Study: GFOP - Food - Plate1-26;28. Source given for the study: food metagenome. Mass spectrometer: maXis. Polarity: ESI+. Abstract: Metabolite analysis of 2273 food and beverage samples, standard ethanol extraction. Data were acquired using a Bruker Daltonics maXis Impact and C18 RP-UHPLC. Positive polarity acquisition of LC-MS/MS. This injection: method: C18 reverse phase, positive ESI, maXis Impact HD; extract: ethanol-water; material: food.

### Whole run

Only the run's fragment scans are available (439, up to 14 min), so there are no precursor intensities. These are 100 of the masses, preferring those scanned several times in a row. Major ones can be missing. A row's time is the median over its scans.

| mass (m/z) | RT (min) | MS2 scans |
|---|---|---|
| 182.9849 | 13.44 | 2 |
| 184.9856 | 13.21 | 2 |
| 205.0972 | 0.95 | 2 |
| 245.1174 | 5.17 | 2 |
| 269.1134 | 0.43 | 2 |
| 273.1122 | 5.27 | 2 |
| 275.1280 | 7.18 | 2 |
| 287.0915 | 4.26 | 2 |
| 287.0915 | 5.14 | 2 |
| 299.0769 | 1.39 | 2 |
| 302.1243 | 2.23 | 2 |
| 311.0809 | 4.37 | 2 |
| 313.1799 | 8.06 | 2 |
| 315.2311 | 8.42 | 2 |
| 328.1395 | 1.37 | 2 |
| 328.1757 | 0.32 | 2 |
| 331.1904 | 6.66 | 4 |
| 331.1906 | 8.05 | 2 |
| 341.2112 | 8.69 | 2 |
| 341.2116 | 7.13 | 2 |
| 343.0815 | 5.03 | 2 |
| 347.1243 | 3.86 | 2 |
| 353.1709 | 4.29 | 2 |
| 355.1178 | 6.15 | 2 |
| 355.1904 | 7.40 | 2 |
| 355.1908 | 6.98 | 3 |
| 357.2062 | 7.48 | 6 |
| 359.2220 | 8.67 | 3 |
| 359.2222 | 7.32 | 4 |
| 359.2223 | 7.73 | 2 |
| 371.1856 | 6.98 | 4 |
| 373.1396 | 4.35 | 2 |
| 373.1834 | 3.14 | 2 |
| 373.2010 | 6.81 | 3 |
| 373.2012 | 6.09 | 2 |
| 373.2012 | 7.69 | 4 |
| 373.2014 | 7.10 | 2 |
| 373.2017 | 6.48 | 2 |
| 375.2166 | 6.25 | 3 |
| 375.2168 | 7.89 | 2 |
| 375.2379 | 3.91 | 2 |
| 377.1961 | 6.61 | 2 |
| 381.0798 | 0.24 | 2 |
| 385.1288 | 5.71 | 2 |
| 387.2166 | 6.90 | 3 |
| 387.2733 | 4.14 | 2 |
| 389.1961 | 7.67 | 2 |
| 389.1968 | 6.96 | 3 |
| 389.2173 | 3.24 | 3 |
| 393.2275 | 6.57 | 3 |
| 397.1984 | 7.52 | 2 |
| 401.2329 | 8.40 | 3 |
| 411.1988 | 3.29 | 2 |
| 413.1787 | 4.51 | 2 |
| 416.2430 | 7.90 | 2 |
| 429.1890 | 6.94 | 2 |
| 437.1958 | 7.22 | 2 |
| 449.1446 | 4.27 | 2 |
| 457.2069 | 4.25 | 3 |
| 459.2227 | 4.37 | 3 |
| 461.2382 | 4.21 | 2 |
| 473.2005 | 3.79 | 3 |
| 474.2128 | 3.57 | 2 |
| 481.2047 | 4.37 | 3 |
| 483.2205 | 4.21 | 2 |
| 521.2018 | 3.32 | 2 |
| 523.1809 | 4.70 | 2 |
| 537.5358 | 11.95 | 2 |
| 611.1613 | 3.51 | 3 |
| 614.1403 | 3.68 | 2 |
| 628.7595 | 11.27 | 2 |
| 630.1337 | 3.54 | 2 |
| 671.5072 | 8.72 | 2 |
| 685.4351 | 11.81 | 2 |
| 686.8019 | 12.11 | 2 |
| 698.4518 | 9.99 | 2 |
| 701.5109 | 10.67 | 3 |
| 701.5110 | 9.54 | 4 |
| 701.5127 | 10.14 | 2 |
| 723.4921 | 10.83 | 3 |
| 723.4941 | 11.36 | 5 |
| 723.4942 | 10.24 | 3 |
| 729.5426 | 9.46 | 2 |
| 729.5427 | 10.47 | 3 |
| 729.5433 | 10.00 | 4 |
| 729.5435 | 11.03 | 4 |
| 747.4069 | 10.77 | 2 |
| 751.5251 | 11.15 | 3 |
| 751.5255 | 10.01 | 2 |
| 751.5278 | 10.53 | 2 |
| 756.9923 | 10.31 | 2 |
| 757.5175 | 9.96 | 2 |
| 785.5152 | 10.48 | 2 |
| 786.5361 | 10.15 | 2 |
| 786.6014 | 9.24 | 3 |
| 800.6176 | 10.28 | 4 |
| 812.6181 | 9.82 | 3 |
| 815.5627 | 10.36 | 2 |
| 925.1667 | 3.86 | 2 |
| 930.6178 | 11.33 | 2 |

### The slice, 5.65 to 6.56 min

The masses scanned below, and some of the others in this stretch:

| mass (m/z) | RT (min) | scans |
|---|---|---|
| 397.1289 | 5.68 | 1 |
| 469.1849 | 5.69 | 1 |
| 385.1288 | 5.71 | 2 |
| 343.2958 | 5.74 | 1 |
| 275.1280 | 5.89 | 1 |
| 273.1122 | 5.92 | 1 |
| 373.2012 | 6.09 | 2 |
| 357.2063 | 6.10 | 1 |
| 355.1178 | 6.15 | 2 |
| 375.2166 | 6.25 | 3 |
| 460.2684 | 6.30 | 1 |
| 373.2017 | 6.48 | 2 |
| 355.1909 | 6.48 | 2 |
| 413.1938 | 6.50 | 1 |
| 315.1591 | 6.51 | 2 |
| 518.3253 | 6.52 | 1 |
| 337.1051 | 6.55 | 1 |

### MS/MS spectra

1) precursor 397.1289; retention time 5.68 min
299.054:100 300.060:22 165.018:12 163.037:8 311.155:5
Composition C22H21O7+; not identified further.
Fragment ions: 299.054 C16H11O6+ (loss of C6H10O); 165.018 C8H5O4+
Ranked candidates for C22H20O7 [M+H]+: CCOC(=O)c1ccc(Oc2coc3cc(OC(=O)C(C)C)ccc3c2=O)cc1, p=11%; not listed, p=89%

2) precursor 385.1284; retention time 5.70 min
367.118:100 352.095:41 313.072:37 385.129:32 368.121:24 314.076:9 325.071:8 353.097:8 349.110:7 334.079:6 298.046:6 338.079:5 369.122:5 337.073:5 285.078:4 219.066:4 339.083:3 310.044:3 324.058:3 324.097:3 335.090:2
C21H21O7+; most likely C21H20O7 as [M+H]+. No structure assigned.
Fragment ions: 385.129 C21H21O7+ precursor; 367.118 C21H19O6+ (loss of H2O); 352.095 C20H16O6+•; 325.071 C18H13O6+ (loss of C3H8O); 313.072 C17H13O6+ (loss of C4H8O)

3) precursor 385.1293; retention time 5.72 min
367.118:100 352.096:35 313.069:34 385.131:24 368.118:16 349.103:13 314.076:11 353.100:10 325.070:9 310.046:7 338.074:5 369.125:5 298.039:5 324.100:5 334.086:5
C21H21O7+; most likely C21H20O7 as [M+H]+. No structure assigned.

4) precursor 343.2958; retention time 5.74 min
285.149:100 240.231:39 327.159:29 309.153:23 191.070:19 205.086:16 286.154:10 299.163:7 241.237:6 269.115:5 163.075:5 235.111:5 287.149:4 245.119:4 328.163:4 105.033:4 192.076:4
Tentative composition C19H39N2O3+. Much of the strong signal is not assigned to this ion.

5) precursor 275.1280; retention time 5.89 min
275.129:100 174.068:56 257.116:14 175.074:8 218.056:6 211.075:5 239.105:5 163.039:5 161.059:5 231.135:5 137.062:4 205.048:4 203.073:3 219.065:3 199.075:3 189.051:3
Composition C16H19O4+; not identified further.
Fragment ions: 275.129 C16H19O4+ precursor; 257.116 C16H17O3+ (loss of H2O); 219.065 C12H11O4+ (loss of C4H8); 211.075 C14H11O2+; 199.075 C13H11O2+ (loss of C3H8O2); 175.074 C11H11O2+; 174.068 C11H10O2+•; 163.039 C9H7O3+; 161.059 C10H9O2+

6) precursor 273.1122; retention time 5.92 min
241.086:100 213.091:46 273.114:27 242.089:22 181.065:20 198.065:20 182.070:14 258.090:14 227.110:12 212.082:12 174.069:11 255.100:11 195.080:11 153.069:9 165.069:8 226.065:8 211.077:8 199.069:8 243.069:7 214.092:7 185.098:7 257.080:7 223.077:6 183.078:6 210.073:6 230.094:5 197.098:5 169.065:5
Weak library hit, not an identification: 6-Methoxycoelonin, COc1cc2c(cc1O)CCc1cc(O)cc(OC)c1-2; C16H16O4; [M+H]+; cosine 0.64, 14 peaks. Ranked ion formulas (unconfirmed): C16H17O4+, score 0.95. If right, neutral C16H16O4, [M+H]+. Assuming C16H17O4+: peaks explained: 257.080 C15H13O4+, 255.100 C16H15O3+, 241.086 C15H13O3+, 213.091 C14H13O2+, 195.080 C14H11O+, 181.065 C13H9O+, 169.065 C12H9O+, 165.069 C13H9+, 153.069 C12H9+. Neutral losses: H2O to 255.100, CH4O to 241.086, C2H4O2 to 213.091.

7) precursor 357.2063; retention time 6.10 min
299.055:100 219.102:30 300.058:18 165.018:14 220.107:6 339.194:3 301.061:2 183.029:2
Tentative composition C22H29O4+. This ion alone may not settle the call. Much of the strong signal is not assigned to this ion.

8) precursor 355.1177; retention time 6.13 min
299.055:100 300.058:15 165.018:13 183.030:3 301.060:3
C20H19O6+; most likely C20H18O6 as [M+H]+. No structure assigned.
Fragment ions: 299.055 C16H11O6+ (loss of C4H8); 165.018 C8H5O4+
Ranked candidates for C20H18O6 [M+H]+: Luteone, CC(C)=CCc1c(O)cc2occ(-c3ccc(O)cc3O)c(=O)c2c1O, p=35%; Artocarpesin, CC(C)=CCc1c(O)cc2oc(-c3ccc(O)cc3O)cc(=O)c2c1O, p=4%; not listed, p=61%

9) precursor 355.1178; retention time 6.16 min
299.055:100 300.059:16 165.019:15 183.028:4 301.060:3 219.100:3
C20H19O6+; most likely C20H18O6 as [M+H]+. No structure assigned.
Fragment ions: 299.055 C16H11O6+ (loss of C4H8); 183.028 C8H7O5+; 165.019 C8H5O4+
Ranked candidates for C20H18O6 [M+H]+: Luteone, CC(C)=CCc1c(O)cc2occ(-c3ccc(O)cc3O)c(=O)c2c1O, p=16%; 2,3-Dehydrokievitone, CC(C)=CCc1c(O)cc(O)c2c(=O)c(-c3ccc(O)cc3O)coc12, p=5%; not listed, p=79%

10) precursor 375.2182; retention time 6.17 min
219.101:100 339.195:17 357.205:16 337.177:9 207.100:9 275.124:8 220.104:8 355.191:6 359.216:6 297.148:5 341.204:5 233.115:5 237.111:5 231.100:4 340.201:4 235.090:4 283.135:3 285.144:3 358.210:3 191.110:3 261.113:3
C22H31O5+; most likely C22H30O5 as [M+H]+. No structure assigned. This scan alone may not settle the call.
Fragment ions: 357.205 C22H29O4+ (loss of H2O); 339.195 C22H27O3+ (loss of 2 H2O); 297.148 C19H21O3+; 219.101 C13H15O3+
Ranked candidates for C22H30O5 [M+H]+: C=C(C)C1CCC(C)(O)C2Oc3cc(CCCCC)c(C(=O)O)c(O)c3C12, p=13%; CCCCCc1cc2c(c(O)c1C(=O)O)C1C=C(C)CCC1(O)C(C)(C)O2, p=7%; Cannabielsoic acid B, C=C(C)C1CCC(C)(O)C2Oc3c(C(=O)O)c(CCCCC)cc(O)c3C12, p=5%; not listed, p=75%

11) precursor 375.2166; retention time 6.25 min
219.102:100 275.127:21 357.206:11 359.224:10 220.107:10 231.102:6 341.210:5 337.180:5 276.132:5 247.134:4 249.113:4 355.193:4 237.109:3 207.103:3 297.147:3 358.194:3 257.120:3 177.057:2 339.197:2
C22H31O5+; most likely C22H30O5 as [M+H]+. No structure assigned.
Fragment ions: 357.206 C22H29O4+ (loss of H2O); 275.127 C16H19O4+; 249.113 C14H17O4+; 219.102 C13H15O3+
Ranked candidates for C22H30O5 [M+H]+: C=C(C)C1CCC(C)(O)C2Oc3cc(CCCCC)c(C(=O)O)c(O)c3C12, p=15%; CCCCCc1cc2c(c(O)c1C(=O)O)C1C=C(C)CCC1(O)C(C)(C)O2, p=9%; Cannabielsoic acid B, C=C(C)C1CCC(C)(O)C2Oc3c(C(=O)O)c(CCCCC)cc(O)c3C12, p=6%; not listed, p=70%

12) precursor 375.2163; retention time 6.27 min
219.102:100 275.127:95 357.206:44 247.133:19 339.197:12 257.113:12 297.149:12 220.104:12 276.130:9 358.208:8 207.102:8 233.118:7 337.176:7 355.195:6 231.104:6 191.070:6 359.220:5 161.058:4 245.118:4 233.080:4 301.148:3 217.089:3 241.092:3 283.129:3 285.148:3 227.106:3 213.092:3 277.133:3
Composition C22H31O5+; not identified further.
Fragment ions: 357.206 C22H29O4+ (loss of H2O); 297.149 C19H21O3+; 275.127 C16H19O4+; 247.133 C15H19O3+; 245.118 C15H17O3+; 233.080 C13H13O4+; 219.102 C13H15O3+; 207.102 C12H15O3+; 191.070 C11H11O3+

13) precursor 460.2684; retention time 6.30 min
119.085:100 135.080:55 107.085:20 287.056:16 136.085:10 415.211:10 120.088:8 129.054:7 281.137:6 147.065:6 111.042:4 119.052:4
Tentative composition C26H38NO6+. This scan alone may not settle the call.
Fragment ions: 415.211 C24H31O6+ (loss of C2H7N); 281.137 C15H21O5+; 147.065 C6H11O4+; 135.080 C9H11O+; 129.054 C6H9O3+; 119.085 C9H11+; 107.085 C8H11+

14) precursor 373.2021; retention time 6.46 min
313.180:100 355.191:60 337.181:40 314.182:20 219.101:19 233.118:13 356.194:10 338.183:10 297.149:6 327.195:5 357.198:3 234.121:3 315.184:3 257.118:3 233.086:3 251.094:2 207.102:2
Composition C22H29O5+; not identified further.
Fragment ions: 355.191 C22H27O4+ (loss of H2O); 337.181 C22H25O3+ (loss of 2 H2O); 327.195 C21H27O3+ (loss of CH2O2); 313.180 C20H25O3+ (loss of C2H4O2); 297.149 C19H21O3+ (loss of C3H8O2); 233.118 C14H17O3+; 219.101 C13H15O3+

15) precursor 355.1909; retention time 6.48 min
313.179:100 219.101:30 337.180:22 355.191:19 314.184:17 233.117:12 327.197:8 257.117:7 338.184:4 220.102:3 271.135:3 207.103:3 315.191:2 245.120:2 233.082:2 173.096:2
Composition C22H27O4+; not identified further.
Fragment ions: 355.191 C22H27O4+ precursor; 337.180 C22H25O3+ (loss of H2O); 313.179 C20H25O3+ (loss of C2H2O); 257.117 C16H17O3+ (loss of C6H10O); 233.117 C14H17O3+; 219.101 C13H15O3+

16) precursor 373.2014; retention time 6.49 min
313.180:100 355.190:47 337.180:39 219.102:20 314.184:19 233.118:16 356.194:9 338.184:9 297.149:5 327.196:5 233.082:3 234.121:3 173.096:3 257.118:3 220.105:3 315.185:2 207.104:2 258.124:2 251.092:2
Composition C22H29O5+; not identified further.
Fragment ions: 355.190 C22H27O4+ (loss of H2O); 337.180 C22H25O3+ (loss of 2 H2O); 327.196 C21H27O3+ (loss of CH2O2); 313.180 C20H25O3+ (loss of C2H4O2); 297.149 C19H21O3+ (loss of C3H8O2); 233.118 C14H17O3+; 219.102 C13H15O3+

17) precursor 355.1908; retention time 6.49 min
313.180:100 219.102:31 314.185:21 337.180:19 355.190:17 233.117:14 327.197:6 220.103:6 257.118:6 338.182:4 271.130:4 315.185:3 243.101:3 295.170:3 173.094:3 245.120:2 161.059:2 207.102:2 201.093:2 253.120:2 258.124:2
Composition C22H27O4+; not identified further.
Fragment ions: 355.190 C22H27O4+ precursor; 337.180 C22H25O3+ (loss of H2O); 313.180 C20H25O3+ (loss of C2H2O); 233.117 C14H17O3+; 219.102 C13H15O3+

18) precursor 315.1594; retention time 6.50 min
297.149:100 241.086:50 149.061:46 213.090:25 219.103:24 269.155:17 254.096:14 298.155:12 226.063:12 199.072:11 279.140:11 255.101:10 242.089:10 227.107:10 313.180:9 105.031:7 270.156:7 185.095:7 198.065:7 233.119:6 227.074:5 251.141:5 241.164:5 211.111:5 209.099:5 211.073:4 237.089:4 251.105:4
Composition C19H23O4+; not identified further.
Fragment ions: 298.155 C19H22O3+•; 297.149 C19H21O3+ (loss of H2O); 255.101 C16H15O3+ (loss of C3H8O); 241.086 C15H13O3+ (loss of C4H10O); 227.107 C15H15O2+ (loss of C4H8O2); 226.063 C14H10O3+•; 213.090 C14H13O2+; 211.111 C15H15O+
Ranked candidates for C19H22O4 [M+H]+: Neocryptotanshinone, CC(CO)C1=C(O)c2ccc3c(c2C(=O)C1=O)CCCC3(C)C, p=20%; not listed, p=80%

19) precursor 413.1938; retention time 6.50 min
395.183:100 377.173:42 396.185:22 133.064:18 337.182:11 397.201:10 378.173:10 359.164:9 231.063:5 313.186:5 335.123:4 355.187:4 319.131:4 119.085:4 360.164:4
C22H30NaO6+; most likely C22H30O6 as [M+Na]+. No structure assigned.
Fragment ions: 395.183 C22H28NaO5+ (loss of H2O); 355.187 C20H28NaO4+ (loss of C2H2O2); 231.063 C11H12NaO4+

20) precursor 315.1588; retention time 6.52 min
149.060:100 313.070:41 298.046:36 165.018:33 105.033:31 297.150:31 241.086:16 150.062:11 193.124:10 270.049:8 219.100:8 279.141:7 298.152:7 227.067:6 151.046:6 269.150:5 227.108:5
Composition C19H23O4+; not identified further.
Fragment ions: 297.150 C19H21O3+ (loss of H2O); 241.086 C15H13O3+ (loss of C4H10O); 165.018 C8H5O4+; 149.060 C9H9O2+; 105.033 C7H5O+

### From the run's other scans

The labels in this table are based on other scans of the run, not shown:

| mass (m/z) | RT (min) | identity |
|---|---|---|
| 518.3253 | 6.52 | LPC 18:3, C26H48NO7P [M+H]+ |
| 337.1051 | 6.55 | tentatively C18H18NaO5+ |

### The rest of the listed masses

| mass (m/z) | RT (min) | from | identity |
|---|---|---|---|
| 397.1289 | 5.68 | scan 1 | C22H21O7+ |
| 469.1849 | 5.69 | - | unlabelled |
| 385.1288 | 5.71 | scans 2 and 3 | probably C21H20O7 [M+H]+ |
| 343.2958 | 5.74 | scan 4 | tentatively C19H39N2O3+ (the spectrum may be mixed) |
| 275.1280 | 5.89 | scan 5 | C16H19O4+ |
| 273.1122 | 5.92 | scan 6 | unlabelled |
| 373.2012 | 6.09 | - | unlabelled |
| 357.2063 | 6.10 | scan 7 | tentatively C22H29O4+ (the spectrum may be mixed) |
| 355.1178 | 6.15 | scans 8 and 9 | probably C20H18O6 [M+H]+ |
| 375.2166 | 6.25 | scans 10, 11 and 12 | probably C22H30O5 [M+H]+ |
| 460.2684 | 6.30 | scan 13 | tentatively C26H38NO6+ |
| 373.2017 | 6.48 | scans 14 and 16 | C22H29O5+ |
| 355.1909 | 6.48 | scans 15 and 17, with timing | probably [M+H-2H2O]+ of the molecule that gives 413.1938 (C22H30O6) |
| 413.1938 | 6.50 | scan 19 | probably C22H30O6 [M+Na]+ |
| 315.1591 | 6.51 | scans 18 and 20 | C19H23O4+ |

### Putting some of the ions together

- At 6.50 min, 2 masses probably come from one molecule, C22H30O6: 413.1938 [M+Na]+ and 355.1909 [M+H-2H2O]+.